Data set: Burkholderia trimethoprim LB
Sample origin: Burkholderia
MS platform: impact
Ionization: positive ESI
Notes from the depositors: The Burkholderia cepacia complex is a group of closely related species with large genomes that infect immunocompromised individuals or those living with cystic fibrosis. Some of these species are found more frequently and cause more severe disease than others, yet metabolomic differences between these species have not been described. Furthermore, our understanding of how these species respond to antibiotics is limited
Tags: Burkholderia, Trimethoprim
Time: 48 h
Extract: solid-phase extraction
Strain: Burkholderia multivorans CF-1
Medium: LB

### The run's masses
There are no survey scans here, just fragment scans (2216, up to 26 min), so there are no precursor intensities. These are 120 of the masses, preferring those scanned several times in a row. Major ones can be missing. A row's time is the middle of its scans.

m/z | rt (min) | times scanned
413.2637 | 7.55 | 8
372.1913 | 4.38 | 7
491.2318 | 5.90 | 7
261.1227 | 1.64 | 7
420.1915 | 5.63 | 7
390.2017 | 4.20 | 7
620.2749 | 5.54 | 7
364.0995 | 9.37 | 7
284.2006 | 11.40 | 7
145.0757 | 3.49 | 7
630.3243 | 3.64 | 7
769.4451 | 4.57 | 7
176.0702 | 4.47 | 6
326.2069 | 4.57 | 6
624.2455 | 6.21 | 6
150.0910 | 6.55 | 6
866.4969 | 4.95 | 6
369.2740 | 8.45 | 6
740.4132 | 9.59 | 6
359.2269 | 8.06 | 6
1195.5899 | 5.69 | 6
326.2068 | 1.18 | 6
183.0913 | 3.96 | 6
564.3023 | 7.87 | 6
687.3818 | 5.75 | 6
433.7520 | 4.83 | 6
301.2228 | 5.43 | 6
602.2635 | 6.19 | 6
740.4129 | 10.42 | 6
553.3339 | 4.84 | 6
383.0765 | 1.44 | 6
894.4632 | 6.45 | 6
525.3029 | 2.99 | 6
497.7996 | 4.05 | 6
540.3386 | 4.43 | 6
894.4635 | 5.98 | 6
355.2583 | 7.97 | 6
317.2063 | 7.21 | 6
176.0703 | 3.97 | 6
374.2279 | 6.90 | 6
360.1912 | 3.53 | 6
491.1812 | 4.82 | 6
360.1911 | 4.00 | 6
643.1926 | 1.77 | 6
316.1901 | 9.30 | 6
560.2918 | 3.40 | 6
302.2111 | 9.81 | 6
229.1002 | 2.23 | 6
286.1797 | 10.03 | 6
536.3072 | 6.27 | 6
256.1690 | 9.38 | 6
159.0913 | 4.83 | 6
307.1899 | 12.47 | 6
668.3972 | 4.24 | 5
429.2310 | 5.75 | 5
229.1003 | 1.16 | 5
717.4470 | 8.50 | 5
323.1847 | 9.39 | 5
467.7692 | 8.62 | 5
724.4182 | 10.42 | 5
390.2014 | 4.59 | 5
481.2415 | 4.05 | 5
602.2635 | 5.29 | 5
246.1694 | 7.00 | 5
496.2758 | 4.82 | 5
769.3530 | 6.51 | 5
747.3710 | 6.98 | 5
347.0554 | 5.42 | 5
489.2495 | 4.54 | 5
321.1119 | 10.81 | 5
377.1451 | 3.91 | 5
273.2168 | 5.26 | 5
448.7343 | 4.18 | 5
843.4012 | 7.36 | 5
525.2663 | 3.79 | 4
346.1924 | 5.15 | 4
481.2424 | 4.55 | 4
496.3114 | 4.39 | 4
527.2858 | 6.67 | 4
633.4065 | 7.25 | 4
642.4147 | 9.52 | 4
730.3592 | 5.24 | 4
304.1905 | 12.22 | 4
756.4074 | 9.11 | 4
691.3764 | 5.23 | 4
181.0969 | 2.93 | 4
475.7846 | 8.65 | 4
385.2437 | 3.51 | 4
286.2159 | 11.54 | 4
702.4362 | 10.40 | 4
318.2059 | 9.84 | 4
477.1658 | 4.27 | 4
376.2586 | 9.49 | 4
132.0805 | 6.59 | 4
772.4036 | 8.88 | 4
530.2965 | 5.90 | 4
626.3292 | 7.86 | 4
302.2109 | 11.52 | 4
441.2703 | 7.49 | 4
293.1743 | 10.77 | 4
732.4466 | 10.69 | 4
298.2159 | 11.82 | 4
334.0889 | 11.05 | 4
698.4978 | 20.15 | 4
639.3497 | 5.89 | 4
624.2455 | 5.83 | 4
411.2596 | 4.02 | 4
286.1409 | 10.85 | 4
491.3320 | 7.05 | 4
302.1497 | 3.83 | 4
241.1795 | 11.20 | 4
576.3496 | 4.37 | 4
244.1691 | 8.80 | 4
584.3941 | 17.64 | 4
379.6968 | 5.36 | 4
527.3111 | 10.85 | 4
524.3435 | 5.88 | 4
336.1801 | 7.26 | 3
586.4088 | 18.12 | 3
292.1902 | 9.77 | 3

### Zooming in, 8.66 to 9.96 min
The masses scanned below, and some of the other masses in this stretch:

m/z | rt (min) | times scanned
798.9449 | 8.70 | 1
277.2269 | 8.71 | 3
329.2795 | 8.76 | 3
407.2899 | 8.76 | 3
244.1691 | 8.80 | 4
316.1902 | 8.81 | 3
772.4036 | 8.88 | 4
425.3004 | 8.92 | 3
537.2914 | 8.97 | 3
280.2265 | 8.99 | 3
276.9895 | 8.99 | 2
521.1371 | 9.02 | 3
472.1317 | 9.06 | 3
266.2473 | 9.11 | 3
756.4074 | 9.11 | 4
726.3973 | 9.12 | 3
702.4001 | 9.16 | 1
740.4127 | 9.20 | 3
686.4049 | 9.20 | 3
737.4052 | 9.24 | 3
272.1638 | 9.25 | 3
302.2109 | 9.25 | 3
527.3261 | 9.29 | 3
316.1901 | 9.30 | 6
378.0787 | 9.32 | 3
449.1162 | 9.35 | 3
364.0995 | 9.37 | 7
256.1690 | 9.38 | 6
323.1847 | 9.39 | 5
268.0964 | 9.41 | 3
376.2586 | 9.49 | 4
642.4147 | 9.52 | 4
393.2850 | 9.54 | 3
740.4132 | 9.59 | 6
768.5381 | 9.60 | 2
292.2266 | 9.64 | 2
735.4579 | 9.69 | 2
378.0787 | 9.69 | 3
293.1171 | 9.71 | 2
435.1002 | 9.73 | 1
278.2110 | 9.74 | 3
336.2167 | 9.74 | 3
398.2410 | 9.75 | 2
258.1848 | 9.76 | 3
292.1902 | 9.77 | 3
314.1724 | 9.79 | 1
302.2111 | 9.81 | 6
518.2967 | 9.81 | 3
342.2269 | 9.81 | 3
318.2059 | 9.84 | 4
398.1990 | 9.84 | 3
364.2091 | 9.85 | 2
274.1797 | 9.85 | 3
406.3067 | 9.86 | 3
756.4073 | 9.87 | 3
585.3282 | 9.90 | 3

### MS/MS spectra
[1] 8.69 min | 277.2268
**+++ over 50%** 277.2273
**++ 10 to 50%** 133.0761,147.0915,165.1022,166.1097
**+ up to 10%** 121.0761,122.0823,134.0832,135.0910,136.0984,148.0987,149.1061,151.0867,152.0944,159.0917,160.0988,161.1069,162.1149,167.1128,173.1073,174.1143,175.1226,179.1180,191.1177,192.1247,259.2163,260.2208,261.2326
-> The ion is C17H29N2O+. Estimated probability 0.92.
Peak formulas, by exact mass: 277.2273 precursor | 259.2163 C17H27N2+ loss of H2O | 192.1247 C11H16N2O+• | 191.1177 C11H15N2O+ loss of C6H14 | 179.1180 C10H15N2O+ loss of C7H14 | 175.1226 C11H15N2+ | 174.1143 C11H14N2+• | 166.1097 C9H14N2O+• | 165.1022 C9H13N2O+ | 162.1149 C10H14N2+• | 161.1069 C10H13N2+ | 152.0944 C8H12N2O+• | 151.0867 C8H11N2O+ | 148.0987 C9H12N2+• | 147.0915 C9H11N2+ | 135.0910 C8H11N2+ | 134.0832 C8H10N2+• | 133.0761 C8H9N2+ | 121.0761 C7H9N2+

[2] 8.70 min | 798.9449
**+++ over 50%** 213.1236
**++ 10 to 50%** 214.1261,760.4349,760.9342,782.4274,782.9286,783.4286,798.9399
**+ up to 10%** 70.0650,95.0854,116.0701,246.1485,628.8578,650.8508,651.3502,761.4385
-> Fragments with one fitting formula: 116.0701 C5H10NO2+, 95.0854 C7H11+, 70.0650 C4H8N+. Formula: undetermined. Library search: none.

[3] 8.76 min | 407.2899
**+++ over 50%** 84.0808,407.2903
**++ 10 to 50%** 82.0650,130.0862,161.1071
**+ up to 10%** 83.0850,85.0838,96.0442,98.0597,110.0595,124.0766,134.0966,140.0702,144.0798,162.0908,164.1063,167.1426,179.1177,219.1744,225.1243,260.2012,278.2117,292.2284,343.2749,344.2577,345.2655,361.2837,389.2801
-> Likely formula C23H38N2O4 ([M+H]+, ion C23H39N2O4+). Estimated probability 0.71.
Peak formulas, by exact mass: 407.2903 precursor | 389.2801 C23H37N2O3+ loss of H2O | 361.2837 C22H37N2O2+ loss of CH2O2 | 344.2577 C22H34NO2+ loss of CH5NO2 | 278.2117 C17H28NO2+ | 179.1177 C10H15N2O+ | 167.1426 C11H19O+ | 162.0908 C10H12NO+ | 161.1071 C10H13N2+ | 134.0966 C9H12N+ | 130.0862 C6H12NO2+ | 110.0595 C6H8NO+ | 96.0442 C5H6NO+ | 84.0808 C5H10N+ | 82.0650 C5H8N+

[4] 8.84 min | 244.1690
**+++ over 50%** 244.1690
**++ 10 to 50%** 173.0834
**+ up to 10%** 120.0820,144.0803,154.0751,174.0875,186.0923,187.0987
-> Likely formula C16H21NO ([M+H]+, ion C16H22NO+). Estimated probability 0.98. Likely class: Quinolines and derivatives.
Peak formulas, by exact mass: 244.1690 precursor | 173.0834 C11H11NO+• | 144.0803 C10H10N+
Possible structures for C16H21NO [M+H]+ (probability): 0.17 2-hexyl-1-methylquinolin-4-one, CCCCCCc1cc(=O)c2ccccc2n1C | 0.06 3-hexyl-2-methyl-1H-quinolin-4-one, CCCCCCc1c(C)[nH]c2ccccc2c1=O | 0.06 2-hexyl-3-methyl-1H-quinolin-4-one, CCCCCCc1[nH]c2ccccc2c(=O)c1C (in silico) | 0.71 none of these

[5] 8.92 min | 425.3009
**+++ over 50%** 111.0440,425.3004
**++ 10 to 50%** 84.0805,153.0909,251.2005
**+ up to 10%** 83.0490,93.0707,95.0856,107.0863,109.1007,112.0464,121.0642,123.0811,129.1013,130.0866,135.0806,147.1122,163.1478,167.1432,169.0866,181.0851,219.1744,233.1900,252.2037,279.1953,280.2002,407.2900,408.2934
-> Best ion formula, uncertain: C23H41N2O5+. Estimated probability 0.66.
Peak formulas, by exact mass: 425.3004 precursor | 407.2900 C23H39N2O4+ loss of H2O | 279.1953 C17H27O3+ | 251.2005 C16H27O2+ | 233.1900 C16H25O+ | 219.1744 C15H23O+ | 163.1478 C12H19+ | 153.0909 C9H13O2+ | 135.0806 C9H11O+ | 130.0866 C6H12NO2+ | 129.1013 C6H13N2O+ | 121.0642 C8H9O+ | 111.0440 C6H7O2+ | 107.0863 C8H11+ | 93.0707 C7H9+ | 84.0805 C5H10N+ | 83.0490 C5H7O+

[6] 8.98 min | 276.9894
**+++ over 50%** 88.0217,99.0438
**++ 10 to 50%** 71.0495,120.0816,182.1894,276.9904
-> Fragments with one fitting formula: 71.0495 C4H7O+. Formula: undetermined. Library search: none.

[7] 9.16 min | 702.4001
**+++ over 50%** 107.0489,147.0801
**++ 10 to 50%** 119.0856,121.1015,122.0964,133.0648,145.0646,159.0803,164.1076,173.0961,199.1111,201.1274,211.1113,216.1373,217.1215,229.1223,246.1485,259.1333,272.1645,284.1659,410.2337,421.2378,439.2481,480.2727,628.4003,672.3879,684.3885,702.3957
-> Neutral losses: H2O to 684.3885, C2H2O3 to 628.4003. Candidate ion formulas, none certain: C42H56NO8+, score 0.68. If right, neutral C42H55NO8, [M+H]+. If C42H56NO8+: fragment formulas: 684.3885 C42H54NO7+, 672.3879 C41H54NO7+, 628.4003 C40H54NO5+, 480.2727 C29H38NO5+, 439.2481 C27H35O5+, 421.2378 C27H33O4+, 410.2337 C25H32NO4+, 272.1645 C17H22NO2+, 259.1333 C16H19O3+, 246.1485 C15H20NO2+, 229.1223 C15H17O2+, 217.1215 C14H17O2+, 216.1373 C14H18NO+, 211.1113 C15H15O+, 201.1274 C14H17O+, 199.1111 C14H15O+, 173.0961 C12H13O+, 164.1076 C10H14NO+, 159.0803 C11H11O+, 147.0801 C10H11O+, 145.0646 C10H9O+, 133.0648 C9H9O+, 122.0964 C8H12N+, 121.1015 C9H13+, 119.0856 C9H11+, 107.0489 C7H7O+. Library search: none.

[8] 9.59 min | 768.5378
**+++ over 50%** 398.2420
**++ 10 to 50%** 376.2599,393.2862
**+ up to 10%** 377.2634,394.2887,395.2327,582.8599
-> Tentatively CC(C)(C)C(=O)Nc1cc(NC(=O)C(C)(C)C)cc(NC(=O)C(C)(C)C)c1 (C21H33N3O3, [2M+NH4]+). This ion alone may not settle the call. Estimated probability 0.61.
Peak formulas, by exact mass: 393.2862 C21H37N4O3+ | 376.2599 C21H34N3O3+

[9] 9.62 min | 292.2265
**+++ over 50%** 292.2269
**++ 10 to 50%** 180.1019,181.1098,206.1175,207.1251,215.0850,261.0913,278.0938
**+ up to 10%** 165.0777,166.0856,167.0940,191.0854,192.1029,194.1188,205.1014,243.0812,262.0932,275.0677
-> Likely formula C18H29NO2 ([M+H]+, ion C18H30NO2+).

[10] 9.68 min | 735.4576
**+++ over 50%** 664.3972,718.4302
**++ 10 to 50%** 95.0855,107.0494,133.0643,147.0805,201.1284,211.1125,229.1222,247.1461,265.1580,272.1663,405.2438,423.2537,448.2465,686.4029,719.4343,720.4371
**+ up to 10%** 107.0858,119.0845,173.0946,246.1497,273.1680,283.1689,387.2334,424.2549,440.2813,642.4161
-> Neutral losses: NH3 to 718.4302. Fragments with one fitting formula: 107.0858 C8H11+, 107.0494 C7H7O+, 95.0855 C7H11+. Formula: undetermined. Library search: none.

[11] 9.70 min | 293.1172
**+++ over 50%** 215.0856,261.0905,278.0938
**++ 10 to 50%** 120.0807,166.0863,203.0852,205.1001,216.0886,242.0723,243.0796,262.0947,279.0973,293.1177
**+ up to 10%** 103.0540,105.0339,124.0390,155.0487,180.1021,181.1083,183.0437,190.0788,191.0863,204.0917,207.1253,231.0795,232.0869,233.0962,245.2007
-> Neutral losses: CH4O to 261.0905. Candidate ion formulas, none certain: C19H17O3+, score 0.70. If C19H17O3+: assigned ions: 261.0905 C18H13O2+, 243.0796 C18H11O+, 233.0962 C17H13O+, 231.0795 C17H11O+, 215.0856 C17H11+, 205.1001 C16H13+, 203.0852 C16H11+, 191.0863 C15H11+, 183.0437 C12H7O2+, 155.0487 C11H7O+, 105.0339 C7H5O+. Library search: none.

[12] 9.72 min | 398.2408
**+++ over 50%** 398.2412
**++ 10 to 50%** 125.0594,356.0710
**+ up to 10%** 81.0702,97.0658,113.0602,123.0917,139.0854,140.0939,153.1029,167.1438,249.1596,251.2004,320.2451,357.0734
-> The ion is C21H33N3NaO3+. Estimated probability 0.92. Likely class: Benzene and substituted derivatives. This ion alone may not settle the call.
Peak formulas, by exact mass: 398.2412 precursor | 320.2451 C19H32N2O2+• | 251.2004 C16H27O2+ | 249.1596 C14H21N2O2+ | 167.1438 C11H19O+ | 153.1029 C8H13N2O+ | 125.0594 C7H9O2+ | 123.0917 C7H11N2+ | 113.0602 C6H9O2+ | 81.0702 C6H9+

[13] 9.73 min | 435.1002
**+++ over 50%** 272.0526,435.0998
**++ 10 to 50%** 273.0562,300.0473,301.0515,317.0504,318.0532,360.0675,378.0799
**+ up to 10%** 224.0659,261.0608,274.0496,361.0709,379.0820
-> Neutral losses: C2H5NO2 to 360.0675. Candidate ion formulas, none certain: C23H19N2O5S+, score 0.76. If right, neutral C23H18N2O5S, [M+H]+. If C23H19N2O5S+: assigned product ions: 378.0799 C21H16NO4S+, 360.0675 C21H14NO3S+, 300.0473 C19H10NOS+, 272.0526 C18H10NS+. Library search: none.

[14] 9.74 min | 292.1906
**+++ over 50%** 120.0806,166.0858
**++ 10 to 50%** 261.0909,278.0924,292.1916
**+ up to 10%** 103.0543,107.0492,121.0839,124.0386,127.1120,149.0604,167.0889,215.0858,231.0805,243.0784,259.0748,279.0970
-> Tentatively Phe-C8:0, CCCCCCCC(=O)NC(Cc1ccccc1)C(=O)O (C17H25NO3, [M+H]+). Estimated probability 0.68.
Peak formulas, by exact mass: 292.1916 precursor | 166.0858 C9H12NO2+ | 127.1120 C8H15O+ | 120.0806 C8H10N+ | 103.0543 C8H7+
Possible structures for C17H25NO3 [M+H]+ (probability): 0.68 Phe-C8:0, CCCCCCCC(=O)NC(Cc1ccccc1)C(=O)O | 0.32 none of these

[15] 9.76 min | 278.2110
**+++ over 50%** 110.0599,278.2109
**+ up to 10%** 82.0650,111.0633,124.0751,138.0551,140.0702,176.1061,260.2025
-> The ion is C17H28NO2+. Estimated probability 0.99.
Peak formulas, by exact mass: 278.2109 precursor | 138.0551 C7H8NO2+ | 110.0599 C6H8NO+
Possible structures for C17H27NO2 [M+H]+ (probability): 0.15 N-(4-hydroxyphenyl)undecanamide, CCCCCCCCCCC(=O)Nc1ccc(O)cc1 | 0.85 none of these

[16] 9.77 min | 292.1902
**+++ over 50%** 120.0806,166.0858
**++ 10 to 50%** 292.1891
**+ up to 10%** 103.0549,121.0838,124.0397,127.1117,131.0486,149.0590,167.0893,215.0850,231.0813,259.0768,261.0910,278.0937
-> [M+H]+, C17H25NO3, c1cccc(CC(NC(=O)CCCCCCC)C(=O)O)c1, Phe-C8:0 [level 2].
Peak formulas, by exact mass: 292.1891 precursor | 166.0858 C9H12NO2+ (piece *NC(Cc1ccccc1)C(=O)O) | 149.0590 C9H9O2+ (piece *C(Cc1ccccc1)C(=O)O) | 131.0486 C9H7O+ | 127.1117 C8H15O+ (piece *C(=O)CCCCCCC) | 120.0806 C8H10N+ phenylalanine immonium | 103.0549 C8H7+

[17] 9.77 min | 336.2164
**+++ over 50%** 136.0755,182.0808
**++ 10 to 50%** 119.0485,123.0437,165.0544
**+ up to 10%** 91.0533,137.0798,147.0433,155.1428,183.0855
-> [M+H]+, C19H29NO4, CCCCCCCCCC(=O)NC(Cc1ccc(O)cc1)C(=O)O, C10:0 N-Acyl Tyrosine [level 2] Isomers are not excluded. Compound class: Organic acids and derivatives > Carboxylic acids and derivatives.
Peak formulas, by exact mass: 182.0808 C9H12NO3+ (piece *NC(Cc1ccc(O)cc1)C(=O)O) | 165.0544 C9H9O3+ (piece *C(Cc1ccc(O)cc1)C(=O)O) | 155.1428 C10H19O+ (piece *C(=O)CCCCCCCCC) | 147.0433 C9H7O2+ | 136.0755 C8H10NO+ tyrosine immonium | 123.0437 C7H7O2+ | 119.0485 C8H7O+ | 91.0533 C7H7+ benzyl/tropylium

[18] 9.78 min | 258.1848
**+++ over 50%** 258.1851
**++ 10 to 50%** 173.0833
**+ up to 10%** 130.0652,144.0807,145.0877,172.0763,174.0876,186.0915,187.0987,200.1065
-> [M+H]+ of C17H23NO, probably HMHQ, CCCCCCCc1[nH]c2ccccc2c(=O)c1C. Estimated probability 0.83. Likely class: Quinolines and derivatives.
Peak formulas, by exact mass: 258.1851 precursor | 186.0915 C12H12NO+ (piece *CCc1[nH]c2ccccc2c(=O)c1C) | 173.0833 C11H11NO+• | 144.0807 C10H10N+
Possible structures for C17H23NO [M+H]+ (probability): 0.83 HMHQ, CCCCCCCc1[nH]c2ccccc2c(=O)c1C | 0.17 none of these

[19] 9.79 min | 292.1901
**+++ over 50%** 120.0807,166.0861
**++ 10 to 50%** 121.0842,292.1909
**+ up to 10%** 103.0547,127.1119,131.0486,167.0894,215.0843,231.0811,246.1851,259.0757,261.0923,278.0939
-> Phe-C8:0, C17H25NO3, [M+H]+, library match (level 2). SMILES CCCCCCCC(=O)NC(Cc1ccccc1)C(=O)O.
Peak formulas, by exact mass: 292.1909 precursor | 246.1851 C16H24NO+ loss of CH2O2 | 166.0861 C9H12NO2+ (piece *NC(Cc1ccccc1)C(=O)O) | 131.0486 C9H7O+ | 127.1119 C8H15O+ (piece *C(=O)CCCCCCC) | 120.0807 C8H10N+ phenylalanine immonium | 103.0547 C8H7+

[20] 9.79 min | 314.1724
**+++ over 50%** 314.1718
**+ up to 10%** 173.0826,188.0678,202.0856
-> Appears at about the same time as scan 16, and the two masses fit one molecule, C17H25NO3, as [M+H]+ there and [M+Na]+ here. Tentatively Phe-C8:0, CCCCCCCC(=O)NC(Cc1ccccc1)C(=O)O (C17H25NO3, [M+Na]+). Estimated probability 0.67. Likely class: Carboxylic acids and derivatives. This ion alone may not settle the call.
Peak formulas, by exact mass: 314.1718 precursor | 202.0856 C12H12NO2+ | 188.0678 C9H11NNaO2+ | 173.0826 C11H11NO+•

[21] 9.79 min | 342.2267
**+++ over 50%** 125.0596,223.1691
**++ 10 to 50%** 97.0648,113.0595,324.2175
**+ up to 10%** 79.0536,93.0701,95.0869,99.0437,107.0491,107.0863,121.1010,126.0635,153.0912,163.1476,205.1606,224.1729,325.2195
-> The ion is C18H32NO5+. Estimated probability 0.95.
Peak formulas, by exact mass: 324.2175 C18H30NO4+ loss of H2O | 223.1691 C14H23O2+ | 125.0596 C7H9O2+ | 113.0595 C6H9O2+ | 107.0491 C7H7O+ | 99.0437 C5H7O2+ | 97.0648 C6H9O+

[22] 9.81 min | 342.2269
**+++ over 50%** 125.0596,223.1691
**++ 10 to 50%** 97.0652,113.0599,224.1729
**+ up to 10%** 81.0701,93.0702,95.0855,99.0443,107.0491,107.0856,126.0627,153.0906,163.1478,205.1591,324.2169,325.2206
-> The ion is C18H32NO5+. Estimated probability 0.95.
Peak formulas, by exact mass: 324.2169 C18H30NO4+ loss of H2O | 223.1691 C14H23O2+ | 125.0596 C7H9O2+ | 113.0599 C6H9O2+ | 107.0856 C8H11+ | 107.0491 C7H7O+ | 97.0652 C6H9O+

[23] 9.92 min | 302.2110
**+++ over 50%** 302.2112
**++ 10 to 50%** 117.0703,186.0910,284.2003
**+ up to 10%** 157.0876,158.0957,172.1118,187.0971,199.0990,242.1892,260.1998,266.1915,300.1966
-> Likely formula C19H27NO2 ([M+H]+, ion C19H28NO2+). Estimated probability 0.86.
Peak formulas, by exact mass: 302.2112 precursor | 284.2003 C19H26NO+ loss of H2O | 260.1998 C17H26NO+ loss of C2H2O | 242.1892 C17H24N+ loss of C2H4O2 | 199.0990 C13H13NO+• | 186.0910 C12H12NO+ | 172.1118 C12H14N+ | 158.0957 C11H12N+ | 157.0876 C11H11N+• | 117.0703 C9H9+

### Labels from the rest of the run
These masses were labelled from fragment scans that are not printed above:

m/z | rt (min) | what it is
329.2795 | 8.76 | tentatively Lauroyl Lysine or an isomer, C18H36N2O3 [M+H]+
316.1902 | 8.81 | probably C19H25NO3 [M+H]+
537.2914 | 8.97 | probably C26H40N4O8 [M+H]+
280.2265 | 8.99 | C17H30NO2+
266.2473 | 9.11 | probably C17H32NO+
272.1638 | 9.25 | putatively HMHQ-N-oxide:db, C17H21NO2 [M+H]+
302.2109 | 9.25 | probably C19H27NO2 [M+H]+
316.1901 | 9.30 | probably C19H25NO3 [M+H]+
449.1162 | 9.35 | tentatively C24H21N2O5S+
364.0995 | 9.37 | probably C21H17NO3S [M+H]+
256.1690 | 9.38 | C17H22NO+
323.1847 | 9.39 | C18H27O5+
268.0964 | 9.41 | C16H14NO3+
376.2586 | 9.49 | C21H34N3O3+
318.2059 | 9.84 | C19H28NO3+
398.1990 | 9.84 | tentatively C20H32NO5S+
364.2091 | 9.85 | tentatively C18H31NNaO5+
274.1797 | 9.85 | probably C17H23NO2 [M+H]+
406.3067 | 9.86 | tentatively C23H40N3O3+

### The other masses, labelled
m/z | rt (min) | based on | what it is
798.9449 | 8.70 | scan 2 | unknown
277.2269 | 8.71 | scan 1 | C17H29N2O+
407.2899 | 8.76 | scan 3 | probably C23H38N2O4 [M+H]+
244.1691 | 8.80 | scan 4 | probably C16H21NO [M+H]+
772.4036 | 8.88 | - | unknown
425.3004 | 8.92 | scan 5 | tentatively C23H41N2O5+
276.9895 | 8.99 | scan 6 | unknown
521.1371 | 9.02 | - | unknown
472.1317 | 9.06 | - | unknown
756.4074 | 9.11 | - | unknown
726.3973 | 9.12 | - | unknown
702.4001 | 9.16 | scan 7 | unknown
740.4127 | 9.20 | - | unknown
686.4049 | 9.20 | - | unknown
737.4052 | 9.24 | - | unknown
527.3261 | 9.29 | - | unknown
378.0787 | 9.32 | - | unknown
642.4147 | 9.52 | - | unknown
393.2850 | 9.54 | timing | probably [M+NH4]+ of the molecule that gives 768.5381 (C21H33N3O3), usually a lab contaminant
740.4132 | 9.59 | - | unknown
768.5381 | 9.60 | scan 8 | tentatively CC(C)(C)C(=O)Nc1cc(NC(=O)C(C)(C)C)cc(NC(=O)C(C)(C)C)c1, C21H33N3O3 [2M+NH4]+, usually a lab contaminant
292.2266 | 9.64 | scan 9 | probably C18H29NO2 [M+H]+
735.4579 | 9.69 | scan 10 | unknown
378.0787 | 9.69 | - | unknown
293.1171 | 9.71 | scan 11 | unknown
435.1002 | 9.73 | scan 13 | unknown
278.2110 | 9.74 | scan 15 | C17H28NO2+
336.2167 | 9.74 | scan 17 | putatively C10:0 N-Acyl Tyrosine, C19H29NO4 [M+H]+
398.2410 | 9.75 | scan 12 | probably C21H33N3NaO3+
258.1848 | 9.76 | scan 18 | likely HMHQ, C17H23NO [M+H]+
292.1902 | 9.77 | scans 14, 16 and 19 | putatively Phe-C8:0, C17H25NO3 [M+H]+
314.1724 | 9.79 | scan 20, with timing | probably [M+Na]+ of the molecule that gives 292.1902 (putatively Phe-C8:0)
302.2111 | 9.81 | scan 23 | probably C19H27NO2 [M+H]+
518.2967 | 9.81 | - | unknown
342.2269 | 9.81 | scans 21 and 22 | C18H32NO5+
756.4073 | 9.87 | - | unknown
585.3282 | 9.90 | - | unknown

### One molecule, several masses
- At 9.60 min, 2 masses probably come from one molecule, tentatively CC(C)(C)C(=O)Nc1cc(NC(=O)C(C)(C)C)cc(NC(=O)C(C)(C)C)c1 (C21H33N3O3), usually a lab contaminant: 768.5381 [2M+NH4]+ and 393.2850 [M+NH4]+.
- At 9.77 min, 2 masses probably come from one molecule, putatively Phe-C8:0 (C17H25NO3): 292.1902 [M+H]+ and 314.1724 [M+Na]+.